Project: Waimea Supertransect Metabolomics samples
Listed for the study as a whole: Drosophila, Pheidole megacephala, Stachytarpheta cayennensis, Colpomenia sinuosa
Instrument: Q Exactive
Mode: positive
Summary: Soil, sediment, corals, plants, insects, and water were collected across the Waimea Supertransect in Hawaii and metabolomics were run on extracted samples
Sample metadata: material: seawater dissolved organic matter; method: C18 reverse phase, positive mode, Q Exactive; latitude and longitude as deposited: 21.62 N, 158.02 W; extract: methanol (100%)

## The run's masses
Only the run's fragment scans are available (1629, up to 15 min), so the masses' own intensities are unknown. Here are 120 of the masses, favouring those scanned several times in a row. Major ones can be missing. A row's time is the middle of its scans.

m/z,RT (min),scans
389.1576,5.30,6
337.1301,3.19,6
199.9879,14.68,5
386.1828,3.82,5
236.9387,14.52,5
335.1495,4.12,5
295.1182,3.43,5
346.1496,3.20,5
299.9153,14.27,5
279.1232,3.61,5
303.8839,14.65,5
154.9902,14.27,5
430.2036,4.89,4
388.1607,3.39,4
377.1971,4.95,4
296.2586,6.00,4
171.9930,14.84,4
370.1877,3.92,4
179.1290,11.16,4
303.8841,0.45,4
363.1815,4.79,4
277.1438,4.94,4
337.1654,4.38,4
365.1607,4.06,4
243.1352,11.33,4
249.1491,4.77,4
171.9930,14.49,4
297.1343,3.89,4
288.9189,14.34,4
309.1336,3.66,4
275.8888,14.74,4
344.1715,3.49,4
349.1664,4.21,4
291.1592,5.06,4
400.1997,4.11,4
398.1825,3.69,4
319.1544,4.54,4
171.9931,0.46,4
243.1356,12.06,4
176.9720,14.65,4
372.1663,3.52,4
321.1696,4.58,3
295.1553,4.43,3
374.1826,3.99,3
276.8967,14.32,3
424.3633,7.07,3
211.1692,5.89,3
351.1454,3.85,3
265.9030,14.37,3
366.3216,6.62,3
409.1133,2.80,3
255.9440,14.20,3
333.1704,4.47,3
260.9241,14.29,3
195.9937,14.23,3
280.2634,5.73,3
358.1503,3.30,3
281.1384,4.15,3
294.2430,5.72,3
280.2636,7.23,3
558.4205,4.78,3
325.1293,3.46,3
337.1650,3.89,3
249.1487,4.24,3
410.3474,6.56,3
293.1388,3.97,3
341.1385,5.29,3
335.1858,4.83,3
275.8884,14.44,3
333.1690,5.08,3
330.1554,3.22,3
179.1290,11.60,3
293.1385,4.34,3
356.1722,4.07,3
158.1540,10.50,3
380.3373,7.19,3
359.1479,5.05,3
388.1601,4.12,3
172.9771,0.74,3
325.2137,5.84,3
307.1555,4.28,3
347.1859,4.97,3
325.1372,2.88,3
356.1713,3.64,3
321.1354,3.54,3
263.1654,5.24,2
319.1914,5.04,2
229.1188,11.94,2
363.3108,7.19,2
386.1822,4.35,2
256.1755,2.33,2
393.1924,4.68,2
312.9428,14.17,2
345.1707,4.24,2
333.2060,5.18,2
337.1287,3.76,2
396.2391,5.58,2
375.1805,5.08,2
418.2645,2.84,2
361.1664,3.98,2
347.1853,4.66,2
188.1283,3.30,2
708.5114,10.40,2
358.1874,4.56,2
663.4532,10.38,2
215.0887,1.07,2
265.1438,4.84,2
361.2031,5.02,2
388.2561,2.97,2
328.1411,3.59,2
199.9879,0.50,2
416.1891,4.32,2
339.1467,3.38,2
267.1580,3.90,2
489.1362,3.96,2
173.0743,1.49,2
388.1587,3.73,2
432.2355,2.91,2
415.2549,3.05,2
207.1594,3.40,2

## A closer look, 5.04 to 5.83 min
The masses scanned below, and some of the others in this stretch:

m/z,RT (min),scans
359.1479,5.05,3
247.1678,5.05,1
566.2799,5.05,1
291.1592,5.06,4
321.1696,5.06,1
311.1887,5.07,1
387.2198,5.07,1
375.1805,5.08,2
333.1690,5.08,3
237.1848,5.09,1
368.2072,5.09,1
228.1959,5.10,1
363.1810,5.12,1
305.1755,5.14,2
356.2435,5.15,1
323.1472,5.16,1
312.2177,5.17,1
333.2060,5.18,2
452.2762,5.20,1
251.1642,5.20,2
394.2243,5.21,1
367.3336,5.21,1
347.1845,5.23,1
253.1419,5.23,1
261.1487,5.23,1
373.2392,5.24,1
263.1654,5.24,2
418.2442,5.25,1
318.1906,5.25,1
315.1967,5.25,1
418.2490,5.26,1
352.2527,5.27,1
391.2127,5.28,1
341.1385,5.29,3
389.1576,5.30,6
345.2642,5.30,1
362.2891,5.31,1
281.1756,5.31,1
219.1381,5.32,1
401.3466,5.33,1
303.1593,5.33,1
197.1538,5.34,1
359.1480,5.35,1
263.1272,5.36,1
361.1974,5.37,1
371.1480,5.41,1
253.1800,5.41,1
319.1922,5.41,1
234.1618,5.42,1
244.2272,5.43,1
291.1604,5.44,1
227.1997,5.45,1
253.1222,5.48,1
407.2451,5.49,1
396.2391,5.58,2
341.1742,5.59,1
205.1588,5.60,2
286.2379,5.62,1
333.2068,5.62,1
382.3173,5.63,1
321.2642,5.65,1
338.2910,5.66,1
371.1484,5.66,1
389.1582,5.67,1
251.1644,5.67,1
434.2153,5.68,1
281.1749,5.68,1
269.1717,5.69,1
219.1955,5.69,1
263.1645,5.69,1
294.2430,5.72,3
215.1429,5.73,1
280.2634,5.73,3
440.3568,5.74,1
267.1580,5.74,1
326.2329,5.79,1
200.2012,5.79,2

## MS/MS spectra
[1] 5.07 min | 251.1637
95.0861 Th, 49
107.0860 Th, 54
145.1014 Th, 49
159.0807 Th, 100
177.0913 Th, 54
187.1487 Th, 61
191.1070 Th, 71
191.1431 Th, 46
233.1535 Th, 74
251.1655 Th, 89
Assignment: Ion C15H23O3+, likely [M+H]+ of C15H22O3; structure open. Estimated probability 0.86.
Fragment ions: 95.0861 C7H11+; 107.0860 C8H11+; 145.1014 C11H13+; 177.0913 C11H13O2+ (loss of C4H10O); 187.1487 C14H19+ (loss of CH2O2 + H2O); 191.1070 C12H15O2+ (loss of C3H8O); 191.1431 C13H19O+ (loss of C2H4O2); 233.1535 C15H21O2+ (loss of H2O); 251.1655 C15H23O3+ precursor

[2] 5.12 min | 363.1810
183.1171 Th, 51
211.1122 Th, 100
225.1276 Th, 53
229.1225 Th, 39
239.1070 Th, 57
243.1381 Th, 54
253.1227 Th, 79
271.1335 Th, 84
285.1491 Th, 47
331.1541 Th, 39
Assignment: Ion C20H27O6+, likely [M+H]+ of C20H26O6; structure open. Estimated probability 0.81.
Fragment ions: 183.1171 C14H15+; 211.1122 C15H15O+; 225.1276 C16H17O+; 229.1225 C15H17O2+; 243.1381 C16H19O2+; 253.1227 C17H17O2+; 271.1335 C17H19O3+ (loss of C3H8O3); 285.1491 C18H21O3+ (loss of C2H6O3); 331.1541 C19H23O5+ (loss of CH4O)

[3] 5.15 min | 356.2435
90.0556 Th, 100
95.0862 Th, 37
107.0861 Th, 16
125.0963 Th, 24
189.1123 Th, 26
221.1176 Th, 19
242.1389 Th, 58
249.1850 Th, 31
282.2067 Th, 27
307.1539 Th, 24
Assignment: Ion C19H34NO5+, likely [M+H]+ of C19H33NO5; structure open. Estimated probability 0.89. Likely class: Carboxylic acids and derivatives.
Fragment ions: 90.0556 C3H8NO2+; 95.0862 C7H11+; 107.0861 C8H11+; 125.0963 C8H13O+; 189.1123 C9H17O4+; 242.1389 C12H20NO4+; 249.1850 C16H25O2+; 282.2067 C16H28NO3+ (loss of C3H6O2)

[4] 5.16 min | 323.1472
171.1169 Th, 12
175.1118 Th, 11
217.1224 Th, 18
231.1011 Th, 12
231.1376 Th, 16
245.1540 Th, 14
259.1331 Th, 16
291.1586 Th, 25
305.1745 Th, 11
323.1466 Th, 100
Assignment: Best ion formula, uncertain: C15H24NaO6+. This scan alone may not settle the call. Estimated probability 0.76.
Fragment ions: 171.1169 C13H15+; 175.1118 C12H15O+; 217.1224 C14H17O2+; 231.1011 C12H16NaO3+ (loss of C3H8O3); 259.1331 C14H20NaO3+ (loss of CH2O2 + H2O); 323.1466 C15H24NaO6+ precursor

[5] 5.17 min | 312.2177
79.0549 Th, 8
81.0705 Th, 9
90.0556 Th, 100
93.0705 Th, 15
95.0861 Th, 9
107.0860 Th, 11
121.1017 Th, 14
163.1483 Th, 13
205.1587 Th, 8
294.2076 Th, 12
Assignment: Ion formula C17H30NO4+; adduct and structure open. Estimated probability 1.00. Likely class: Carboxylic acids and derivatives.
Fragment ions: 79.0549 C6H7+; 81.0705 C6H9+; 90.0556 C3H8NO2+; 93.0705 C7H9+; 95.0861 C7H11+; 107.0860 C8H11+; 121.1017 C9H13+; 163.1483 C12H19+; 205.1587 C14H21O+; 294.2076 C17H28NO3+ (loss of H2O)

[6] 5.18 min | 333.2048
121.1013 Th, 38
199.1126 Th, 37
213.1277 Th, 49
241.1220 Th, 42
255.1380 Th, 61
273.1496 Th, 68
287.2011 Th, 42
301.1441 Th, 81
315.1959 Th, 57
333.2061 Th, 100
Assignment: Ion formula C20H29O4+; adduct and structure open. Estimated probability 1.00.
Fragment ions: 121.1013 C9H13+; 199.1126 C14H15O+; 213.1277 C15H17O+; 255.1380 C17H19O2+; 273.1496 C17H21O3+ (loss of C3H8O); 287.2011 C19H27O2+ (loss of CH2O2); 315.1959 C20H27O3+ (loss of H2O); 333.2061 C20H29O4+ precursor

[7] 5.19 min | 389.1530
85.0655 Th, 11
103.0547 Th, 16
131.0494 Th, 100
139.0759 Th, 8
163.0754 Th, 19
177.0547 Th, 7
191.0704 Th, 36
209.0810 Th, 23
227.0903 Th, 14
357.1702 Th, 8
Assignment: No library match. No confident formula. Fragments with one fitting formula: 103.0547 C8H7+, 85.0655 C5H9O+.

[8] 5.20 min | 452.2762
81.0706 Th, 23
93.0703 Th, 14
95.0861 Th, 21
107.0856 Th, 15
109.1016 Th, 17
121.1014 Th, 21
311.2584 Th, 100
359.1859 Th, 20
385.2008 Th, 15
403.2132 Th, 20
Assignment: Lipid: LPE 16:1 (C21H42NO7P, [M+H]+).
Fragment ions: 81.0706 C6H9+; 93.0703 C7H9+; 95.0861 C7H11+; 107.0856 C8H11+; 109.1016 C8H13+; 121.1014 C9H13+; 311.2584 C19H35O3+

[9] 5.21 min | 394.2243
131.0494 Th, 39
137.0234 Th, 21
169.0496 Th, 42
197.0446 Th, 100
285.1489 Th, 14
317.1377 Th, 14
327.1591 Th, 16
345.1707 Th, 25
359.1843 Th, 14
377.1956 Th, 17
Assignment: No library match. Candidate ion formulas, none certain: C21H32NO6+ 0.31.

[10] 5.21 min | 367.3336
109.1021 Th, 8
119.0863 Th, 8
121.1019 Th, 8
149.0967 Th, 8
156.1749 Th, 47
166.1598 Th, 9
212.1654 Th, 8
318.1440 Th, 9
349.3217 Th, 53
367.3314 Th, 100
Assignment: Ion C22H43N2O2+, likely [M+H]+ of C22H42N2O2; structure open. Estimated probability 0.82.
Fragment ions: 109.1021 C8H13+; 119.0863 C9H11+; 121.1019 C9H13+; 149.0967 C10H13O+; 156.1749 C10H22N+; 166.1598 C11H20N+; 212.1654 C12H22NO2+; 349.3217 C22H41N2O+ (loss of H2O); 367.3314 C22H43N2O2+ precursor
Candidates, with the chance of each: 9% O=C1CCCCCCCCCCC(=O)NCCCCCCCCCCN1 as [M+H]+ (in silico); 9% 1,13-diazacyclotetracosane-2,14-dione, O=C1CCCCCCCCCCNC(=O)CCCCCCCCCCN1 as [M+H]+; 3% 12-(10-aminodecylamino)-12-oxododecanoic acid, NCCCCCCCCCCNC(=O)CCCCCCCCCCC(=O)O as [M+H-H2O]+; 79% other

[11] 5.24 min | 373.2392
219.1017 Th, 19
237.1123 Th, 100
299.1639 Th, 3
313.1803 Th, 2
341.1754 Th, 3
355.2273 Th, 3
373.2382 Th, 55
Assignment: Best ion formula, uncertain: C23H33O4+. Estimated probability 0.78.
Fragment ions: 219.1017 C13H15O3+; 237.1123 C13H17O4+; 373.2382 C23H33O4+ precursor

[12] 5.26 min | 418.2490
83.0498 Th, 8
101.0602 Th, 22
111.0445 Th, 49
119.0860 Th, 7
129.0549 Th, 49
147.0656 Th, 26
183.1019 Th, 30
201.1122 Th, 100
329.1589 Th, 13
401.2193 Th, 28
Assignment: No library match. No confident formula. Fragments with one fitting formula: 119.0860 C9H11+, 83.0498 C5H7O+.

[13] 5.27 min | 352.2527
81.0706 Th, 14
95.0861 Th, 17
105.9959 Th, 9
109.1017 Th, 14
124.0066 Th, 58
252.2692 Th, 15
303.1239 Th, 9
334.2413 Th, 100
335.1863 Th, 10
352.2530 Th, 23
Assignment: Ion C17H38NO4S+, likely [M+H]+ of C17H37NO4S; structure open. Estimated probability 0.94.
Fragment ions: 81.0706 C6H9+; 95.0861 C7H11+; 105.9959 C2H4NO2S+; 109.1017 C8H13+; 124.0066 C2H6NO3S+; 252.2692 C17H34N+; 334.2413 C17H36NO3S+ (loss of H2O); 352.2530 C17H38NO4S+ precursor

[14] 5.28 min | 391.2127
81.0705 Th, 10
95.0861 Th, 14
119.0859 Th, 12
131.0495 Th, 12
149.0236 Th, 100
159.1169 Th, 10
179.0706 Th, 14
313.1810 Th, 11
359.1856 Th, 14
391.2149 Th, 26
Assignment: Ion C22H31O6+, likely [M+H]+ of C22H30O6; structure open. Estimated probability 0.85.
Fragment ions: 81.0705 C6H9+; 95.0861 C7H11+; 119.0859 C9H11+; 131.0495 C9H7O+; 149.0236 C8H5O3+; 159.1169 C12H15+; 179.0706 C10H11O3+; 313.1810 C20H25O3+ (loss of C2H6O3); 359.1856 C21H27O5+ (loss of CH4O); 391.2149 C22H31O6+ precursor

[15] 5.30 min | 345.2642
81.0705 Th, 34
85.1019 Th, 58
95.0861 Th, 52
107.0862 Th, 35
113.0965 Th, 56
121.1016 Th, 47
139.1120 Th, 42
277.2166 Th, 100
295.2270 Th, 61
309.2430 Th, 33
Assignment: A weak lead: FA 18:1;O3 methyl ester, C19H36O5, [M+H]+. Estimated probability 0.52.
Fragment ions: 81.0705 C6H9+; 85.1019 C6H13+; 95.0861 C7H11+; 107.0862 C8H11+; 113.0965 C7H13O+; 121.1016 C9H13+; 139.1120 C9H15O+; 277.2166 C18H29O2+; 295.2270 C18H31O3+; 309.2430 C19H33O3+ (loss of 2 H2O)

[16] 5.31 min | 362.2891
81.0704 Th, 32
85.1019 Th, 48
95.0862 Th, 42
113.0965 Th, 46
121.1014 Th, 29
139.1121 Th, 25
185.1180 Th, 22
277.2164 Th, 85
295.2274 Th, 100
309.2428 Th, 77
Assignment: Comes out with scan 15, and together they fit one molecule, C19H36O5, as [M+H]+ there and [M+NH4]+ here. A weak lead: FA 18:1;O3 methyl ester, C19H36O5, [M+NH4]+. Estimated probability 0.55.
Fragment ions: 81.0704 C6H9+; 85.1019 C6H13+; 95.0862 C7H11+; 113.0965 C7H13O+; 121.1014 C9H13+; 139.1121 C9H15O+; 185.1180 C10H17O3+; 277.2164 C18H29O2+; 295.2274 C18H31O3+; 309.2428 C19H33O3+ (loss of 2 H2O + NH3)

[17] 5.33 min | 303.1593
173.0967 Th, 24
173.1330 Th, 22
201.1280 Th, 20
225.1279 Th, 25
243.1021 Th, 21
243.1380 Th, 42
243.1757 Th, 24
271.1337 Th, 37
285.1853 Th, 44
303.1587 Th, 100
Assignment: Ion formula C18H23O4+; adduct and structure open. Estimated probability 0.99.
Fragment ions: 173.0967 C12H13O+; 173.1330 C13H17+; 201.1280 C14H17O+; 225.1279 C16H17O+ (loss of C2H6O3); 243.1021 C15H15O3+ (loss of C3H8O); 243.1380 C16H19O2+ (loss of C2H4O2); 271.1337 C17H19O3+ (loss of CH4O); 303.1587 C18H23O4+ precursor

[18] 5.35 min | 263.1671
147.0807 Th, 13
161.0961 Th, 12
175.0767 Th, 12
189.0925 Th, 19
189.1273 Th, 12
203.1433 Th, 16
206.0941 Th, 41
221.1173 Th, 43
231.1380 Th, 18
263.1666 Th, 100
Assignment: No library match. No confident formula.

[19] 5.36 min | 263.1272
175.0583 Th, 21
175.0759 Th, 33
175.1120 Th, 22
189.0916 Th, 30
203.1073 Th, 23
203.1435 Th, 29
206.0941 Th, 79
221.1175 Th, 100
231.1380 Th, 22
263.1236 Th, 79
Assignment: C15H18O4, [M+H]+: Ethanone, 1-(5,8-dimethoxy-2,2-dimethyl-2H-1-benzopyran-6-yl)- or an isomer (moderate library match). COc1cc(C(C)=O)c(OC)c2c1OC(C)(C)C=C2. Class: Organoheterocyclic compounds / Benzopyrans.
Fragment ions: 175.0759 C11H11O2+ (loss of C4H8O2); 189.0916 C12H13O2+ (loss of C3H6O2); 203.1073 C13H15O2+ (loss of C2H4O2); 206.0941 C12H14O3+•; 221.1175 C13H17O3+ (loss of C2H2O)

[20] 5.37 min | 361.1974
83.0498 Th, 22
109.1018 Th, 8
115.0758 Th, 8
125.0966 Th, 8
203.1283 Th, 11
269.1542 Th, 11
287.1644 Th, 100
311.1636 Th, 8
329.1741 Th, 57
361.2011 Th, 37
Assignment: Best ion formula, uncertain: C19H30NaO5+. Another ion of the same compound would help confirm this. Estimated probability 0.54.
Fragment ions: 83.0498 C5H7O+; 109.1018 C8H13+; 115.0758 C6H11O2+; 125.0966 C8H13O+; 203.1283 C10H19O4+; 269.1542 C18H21O2+; 329.1741 C18H26NaO4+ (loss of CH4O); 361.2011 C19H30NaO5+ precursor

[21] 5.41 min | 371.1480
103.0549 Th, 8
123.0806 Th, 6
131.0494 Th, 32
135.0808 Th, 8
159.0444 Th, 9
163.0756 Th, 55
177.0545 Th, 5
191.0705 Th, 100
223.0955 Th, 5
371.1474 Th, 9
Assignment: Best ion formula, uncertain: C19H24NaO6+. Another ion of the same compound would help confirm this. Estimated probability 0.71.
Fragment ions: 103.0549 C8H7+; 123.0806 C8H11O+; 131.0494 C9H7O+; 135.0808 C9H11O+; 159.0444 C10H7O2+; 163.0756 C10H11O2+; 177.0545 C10H9O3+; 191.0705 C11H11O3+; 223.0955 C10H16NaO4+; 371.1474 C19H24NaO6+ precursor

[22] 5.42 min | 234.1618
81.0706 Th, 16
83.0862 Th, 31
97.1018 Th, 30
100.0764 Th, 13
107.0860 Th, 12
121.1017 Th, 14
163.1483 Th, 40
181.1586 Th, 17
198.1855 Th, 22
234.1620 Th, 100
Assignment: Best ion formula, uncertain: C12H25ClNO+. This scan alone may not settle the call. Estimated probability 0.77.
Fragment ions: 81.0706 C6H9+; 83.0862 C6H11+; 97.1018 C7H13+; 100.0764 C5H10NO+; 107.0860 C8H11+; 121.1017 C9H13+; 198.1855 C12H24NO+ (loss of HCl); 234.1620 C12H25ClNO+ precursor

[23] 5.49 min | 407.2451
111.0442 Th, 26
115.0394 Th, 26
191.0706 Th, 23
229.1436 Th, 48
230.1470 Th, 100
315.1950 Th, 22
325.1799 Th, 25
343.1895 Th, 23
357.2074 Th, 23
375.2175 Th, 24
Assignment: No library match. No confident formula. Fragments with one fitting formula: 115.0394 C5H7O3+.

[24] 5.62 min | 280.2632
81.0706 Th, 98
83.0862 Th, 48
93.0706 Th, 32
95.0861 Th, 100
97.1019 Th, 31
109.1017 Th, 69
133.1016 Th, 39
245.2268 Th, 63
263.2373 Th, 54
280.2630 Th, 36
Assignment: Likely the lipid FA 18:2 amide (C18H33NO, [M+H]+). Estimated probability 0.79.
Fragment ions: 81.0706 C6H9+; 83.0862 C6H11+; 93.0706 C7H9+; 95.0861 C7H11+; 97.1019 C7H13+; 109.1017 C8H13+; 133.1016 C10H13+; 245.2268 C18H29+ (loss of H2O + NH3); 263.2373 C18H31O+ (loss of NH3); 280.2630 C18H34NO+ precursor

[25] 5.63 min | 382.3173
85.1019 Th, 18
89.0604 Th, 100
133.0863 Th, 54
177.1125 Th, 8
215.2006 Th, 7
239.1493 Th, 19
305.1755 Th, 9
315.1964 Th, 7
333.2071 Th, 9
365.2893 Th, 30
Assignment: Ion C19H44NO6+, likely [M+NH4]+ of C19H40O6; structure open. Estimated probability 0.95. Likely class: Organooxygen compounds.
Fragment ions: 85.1019 C6H13+; 89.0604 C4H9O2+; 133.0863 C6H13O3+; 177.1125 C8H17O4+; 239.1493 C10H23O6+; 365.2893 C19H41O6+ (loss of NH3)

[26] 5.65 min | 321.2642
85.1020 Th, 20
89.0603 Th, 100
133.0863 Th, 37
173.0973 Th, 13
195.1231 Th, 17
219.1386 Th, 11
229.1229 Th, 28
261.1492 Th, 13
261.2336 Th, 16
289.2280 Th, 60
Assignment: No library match. No confident formula. Fragments with one fitting formula: 89.0603 C4H9O2+, 85.1020 C6H13+.

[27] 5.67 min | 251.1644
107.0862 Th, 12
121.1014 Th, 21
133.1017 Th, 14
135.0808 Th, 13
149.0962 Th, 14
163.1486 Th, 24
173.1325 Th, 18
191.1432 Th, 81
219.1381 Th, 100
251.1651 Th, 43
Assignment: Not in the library, but it fragments like Methyl jasmonate (CCC=CCC1C(=O)CCC1CC(=O)OC) offset by +26.0157 = +C2H2. Likely C15H22O3, observed as [M+H]+. The scaffold is a hypothesis.
Fragment ions: 107.0862 C8H11+; 121.1014 C9H13+; 133.1017 C10H13+; 135.0808 C9H11O+; 149.0962 C10H13O+; 173.1325 C13H17+ (loss of C2H6O3); 191.1432 C13H19O+ (loss of C2H4O2); 219.1381 C14H19O2+ (loss of CH4O); 251.1651 C15H23O3+ precursor

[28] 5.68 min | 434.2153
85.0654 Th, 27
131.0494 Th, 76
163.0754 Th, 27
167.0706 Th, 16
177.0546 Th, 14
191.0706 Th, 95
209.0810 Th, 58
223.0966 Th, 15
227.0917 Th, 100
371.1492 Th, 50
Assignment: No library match. Candidate ion formulas, none certain: C21H33NNaO7+ 0.15; C23H32NO7+ 0.09. Fragments with one fitting formula: 85.0654 C5H9O+.

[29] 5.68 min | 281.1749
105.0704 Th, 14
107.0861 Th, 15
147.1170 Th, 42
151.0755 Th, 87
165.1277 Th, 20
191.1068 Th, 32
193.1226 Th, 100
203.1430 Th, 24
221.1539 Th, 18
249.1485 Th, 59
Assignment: Ion formula C16H25O4+; adduct and structure open. This scan alone may not settle the call. Estimated probability 0.97.
Fragment ions: 105.0704 C8H9+; 107.0861 C8H11+; 147.1170 C11H15+; 151.0755 C9H11O2+; 165.1277 C11H17O+; 191.1068 C12H15O2+ (loss of C4H10O2); 193.1226 C12H17O2+ (loss of C4H8O2); 203.1430 C14H19O+ (loss of C2H6O3); 221.1539 C14H21O2+ (loss of C2H4O2); 249.1485 C15H21O3+ (loss of CH4O)

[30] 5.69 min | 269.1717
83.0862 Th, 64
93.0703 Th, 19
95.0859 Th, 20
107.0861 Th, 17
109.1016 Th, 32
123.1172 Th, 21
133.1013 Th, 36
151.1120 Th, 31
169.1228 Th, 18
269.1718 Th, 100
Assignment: Ion C13H26NaO4+, likely [M+Na]+ of C13H26O4; structure open. Another ion of the same compound would help confirm this. Estimated probability 0.82.
Fragment ions: 83.0862 C6H11+; 93.0703 C7H9+; 95.0859 C7H11+; 107.0861 C8H11+; 109.1016 C8H13+; 123.1172 C9H15+; 133.1013 C10H13+; 151.1120 C10H15O+; 169.1228 C10H17O2+; 269.1718 C13H26NaO4+ precursor

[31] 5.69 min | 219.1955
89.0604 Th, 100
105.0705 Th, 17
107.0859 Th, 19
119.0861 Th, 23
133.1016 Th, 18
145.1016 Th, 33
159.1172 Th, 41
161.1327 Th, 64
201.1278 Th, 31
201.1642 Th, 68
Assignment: Ion C12H27O3+, likely [M+H]+ of C12H26O3; structure open.

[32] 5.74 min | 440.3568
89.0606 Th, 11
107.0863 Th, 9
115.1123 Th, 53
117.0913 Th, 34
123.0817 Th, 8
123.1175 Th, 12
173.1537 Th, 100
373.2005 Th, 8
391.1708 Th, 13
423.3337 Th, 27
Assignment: Ion C22H50NO7+, likely [M+NH4]+ of C22H46O7; structure open. Estimated probability 0.92. Likely class: Organooxygen compounds.
Fragment ions: 89.0606 C4H9O2+; 107.0863 C8H11+; 115.1123 C7H15O+; 117.0913 C6H13O2+; 123.0817 C8H11O+; 123.1175 C9H15+; 173.1537 C10H21O2+; 423.3337 C22H47O7+ (loss of NH3)
Candidates for C22H46O7 [M+NH4]+, with the chance of each: 21% CCCCOCC(C)OCC(C)OCC(C)OCC(C)OCC(C)OCC(C)O; 7% CCCCOC(C)COC(C)COC(C)COC(C)COC(C)COC(C)CO; 72% other

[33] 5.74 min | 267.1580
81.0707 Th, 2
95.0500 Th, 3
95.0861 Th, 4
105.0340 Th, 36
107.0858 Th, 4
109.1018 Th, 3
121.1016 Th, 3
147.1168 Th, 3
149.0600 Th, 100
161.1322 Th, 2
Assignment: Best ion formula, uncertain: C15H23O4+. This scan alone may not settle the call. Estimated probability 0.61.
Fragment ions: 105.0340 C7H5O+; 149.0600 C9H9O2+
Candidates for C15H22O4 [M+H]+, with the chance of each: 36% 2-(2-butoxyethoxy)ethyl benzoate, CCCCOCCOCCOC(=O)c1ccccc1; 64% other

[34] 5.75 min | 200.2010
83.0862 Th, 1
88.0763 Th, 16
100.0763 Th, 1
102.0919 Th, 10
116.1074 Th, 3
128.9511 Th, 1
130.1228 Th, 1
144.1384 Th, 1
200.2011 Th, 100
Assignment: Likely Dodecanamide, CCCCCCCCCCCC(N)=O or a close isomer (C12H25NO, [M+H]+). Estimated probability 0.82. Likely class: Fatty Acyls.
Fragment ions: 83.0862 C6H11+; 88.0763 C4H10NO+; 102.0919 C5H12NO+ (loss of C7H14); 116.1074 C6H14NO+ (loss of C6H12); 130.1228 C7H16NO+ (loss of C5H10); 200.2011 C12H26NO+ precursor

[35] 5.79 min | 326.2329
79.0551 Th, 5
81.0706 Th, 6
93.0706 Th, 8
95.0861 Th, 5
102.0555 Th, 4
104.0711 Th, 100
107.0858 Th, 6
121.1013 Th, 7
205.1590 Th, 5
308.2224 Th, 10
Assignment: Best ion formula, uncertain: C18H32NO4+. Estimated probability 0.78.
Fragment ions: 79.0551 C6H7+; 81.0706 C6H9+; 93.0706 C7H9+; 95.0861 C7H11+; 102.0555 C4H8NO2+; 104.0711 C4H10NO2+; 107.0858 C8H11+; 121.1013 C9H13+; 205.1590 C14H21O+; 308.2224 C18H30NO3+ (loss of H2O)

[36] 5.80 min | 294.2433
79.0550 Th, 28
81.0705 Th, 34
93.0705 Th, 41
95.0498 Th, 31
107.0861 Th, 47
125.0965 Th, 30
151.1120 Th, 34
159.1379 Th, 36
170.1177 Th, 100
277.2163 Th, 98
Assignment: Ion formula C18H32NO2+; adduct and structure open. Estimated probability 0.93.
Fragment ions: 79.0550 C6H7+; 81.0705 C6H9+; 93.0705 C7H9+; 95.0498 C6H7O+; 107.0861 C8H11+; 125.0965 C8H13O+; 151.1120 C10H15O+; 159.1379 C9H19O2+; 170.1177 C9H16NO2+; 277.2163 C18H29O2+ (loss of NH3)

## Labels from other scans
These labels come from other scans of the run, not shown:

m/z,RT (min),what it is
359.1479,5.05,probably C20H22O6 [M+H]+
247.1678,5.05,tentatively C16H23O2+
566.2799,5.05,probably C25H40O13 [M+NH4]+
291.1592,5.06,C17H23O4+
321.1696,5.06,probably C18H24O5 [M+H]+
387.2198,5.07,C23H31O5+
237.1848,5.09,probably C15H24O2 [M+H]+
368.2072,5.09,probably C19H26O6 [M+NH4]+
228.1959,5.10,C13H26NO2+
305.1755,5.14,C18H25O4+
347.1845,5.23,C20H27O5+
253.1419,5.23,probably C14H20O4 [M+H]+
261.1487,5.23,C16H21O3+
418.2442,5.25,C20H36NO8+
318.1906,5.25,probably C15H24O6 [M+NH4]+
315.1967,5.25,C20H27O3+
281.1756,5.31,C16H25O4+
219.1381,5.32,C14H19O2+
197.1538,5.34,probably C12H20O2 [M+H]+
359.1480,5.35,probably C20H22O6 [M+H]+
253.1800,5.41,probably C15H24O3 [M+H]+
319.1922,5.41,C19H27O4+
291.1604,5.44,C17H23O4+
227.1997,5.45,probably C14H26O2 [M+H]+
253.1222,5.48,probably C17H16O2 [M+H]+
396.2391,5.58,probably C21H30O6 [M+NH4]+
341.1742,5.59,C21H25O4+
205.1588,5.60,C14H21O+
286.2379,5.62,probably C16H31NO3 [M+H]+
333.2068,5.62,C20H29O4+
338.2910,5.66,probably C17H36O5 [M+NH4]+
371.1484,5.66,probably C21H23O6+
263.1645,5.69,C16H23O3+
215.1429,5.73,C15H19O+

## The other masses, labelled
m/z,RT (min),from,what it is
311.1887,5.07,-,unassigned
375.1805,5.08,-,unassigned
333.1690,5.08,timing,probably [M+H-H2O]+ of the molecule that gives 368.2072 (C19H26O6)
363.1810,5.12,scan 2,probably C20H26O6 [M+H]+
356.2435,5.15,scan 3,probably C19H33NO5 [M+H]+
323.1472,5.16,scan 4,tentatively C15H24NaO6+
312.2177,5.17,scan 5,C17H30NO4+
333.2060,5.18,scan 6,C20H29O4+
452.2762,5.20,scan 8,"LPE 16:1, C21H42NO7P [M+H]+"
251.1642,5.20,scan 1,probably C15H22O3 [M+H]+
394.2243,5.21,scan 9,unassigned
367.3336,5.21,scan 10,probably C22H42N2O2 [M+H]+
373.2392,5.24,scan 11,tentatively C23H33O4+
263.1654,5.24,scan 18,unassigned
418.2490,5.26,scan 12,unassigned
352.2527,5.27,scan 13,probably C17H37NO4S [M+H]+
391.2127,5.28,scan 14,probably C22H30O6 [M+H]+
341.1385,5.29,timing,probably [M+H-H2O]+ of the molecule that gives 359.1480 (C20H22O6)
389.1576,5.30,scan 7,unassigned
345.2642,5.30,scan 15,"tentatively FA 18:1;O3 methyl ester, C19H36O5 [M+H]+"
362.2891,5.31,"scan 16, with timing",probably [M+NH4]+ of the molecule that gives 345.2642 (tentatively FA 18:1;O3 methyl ester)
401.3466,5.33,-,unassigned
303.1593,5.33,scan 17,C18H23O4+
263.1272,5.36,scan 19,"tentatively Ethanone, 1-(5,8-dimethoxy-2,2-dimethyl-2H-1-benzopyran-6-yl)- or an isomer, C15H18O4 [M+H]+"
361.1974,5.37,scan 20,tentatively C19H30NaO5+
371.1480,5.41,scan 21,tentatively C19H24NaO6+
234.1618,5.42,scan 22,tentatively C12H25ClNO+
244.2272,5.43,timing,probably [M+NH4]+ of the molecule that gives 227.1997 (C14H26O2)
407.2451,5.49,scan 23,unassigned
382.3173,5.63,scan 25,probably C19H40O6 [M+NH4]+
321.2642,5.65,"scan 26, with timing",probably [M+H]+ of the molecule that gives 338.2910 (C17H36O5)
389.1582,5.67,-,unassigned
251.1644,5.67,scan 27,probably C15H22O3 [M+H]+
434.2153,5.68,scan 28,unassigned
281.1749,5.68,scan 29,probably C16H25O4+
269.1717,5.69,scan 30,probably C13H26O4 [M+Na]+
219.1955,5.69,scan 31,probably C12H26O3 [M+H]+
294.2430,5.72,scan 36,C18H32NO2+
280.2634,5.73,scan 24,"likely FA 18:2 amide, C18H33NO [M+H]+"
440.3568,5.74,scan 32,"probably C22H46O7 [M+NH4]+, in a PEG-type series, so probably a contaminant"
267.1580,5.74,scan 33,tentatively C15H23O4+
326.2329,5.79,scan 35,tentatively C18H32NO4+
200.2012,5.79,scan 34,"likely Dodecanamide or an isomer, C12H25NO [M+H]+, usually a lab contaminant"

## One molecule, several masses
- At 5.09 min, 2 masses probably come from one molecule, C19H26O6: 368.2072 [M+NH4]+ and 333.1690 [M+H-H2O]+.
- At 5.30 min, 2 masses probably come from one molecule, tentatively FA 18:1;O3 methyl ester (C19H36O5): 345.2642 [M+H]+ and 362.2891 [M+NH4]+.
- At 5.35 min, 2 masses probably come from one molecule, C20H22O6: 359.1480 [M+H]+ and 341.1385 [M+H-H2O]+.
- At 5.45 min, 2 masses probably come from one molecule, C14H26O2: 227.1997 [M+H]+ and 244.2272 [M+NH4]+.
- At 5.66 min, 2 masses probably come from one molecule, C17H36O5: 338.2910 [M+NH4]+ and 321.2642 [M+H]+.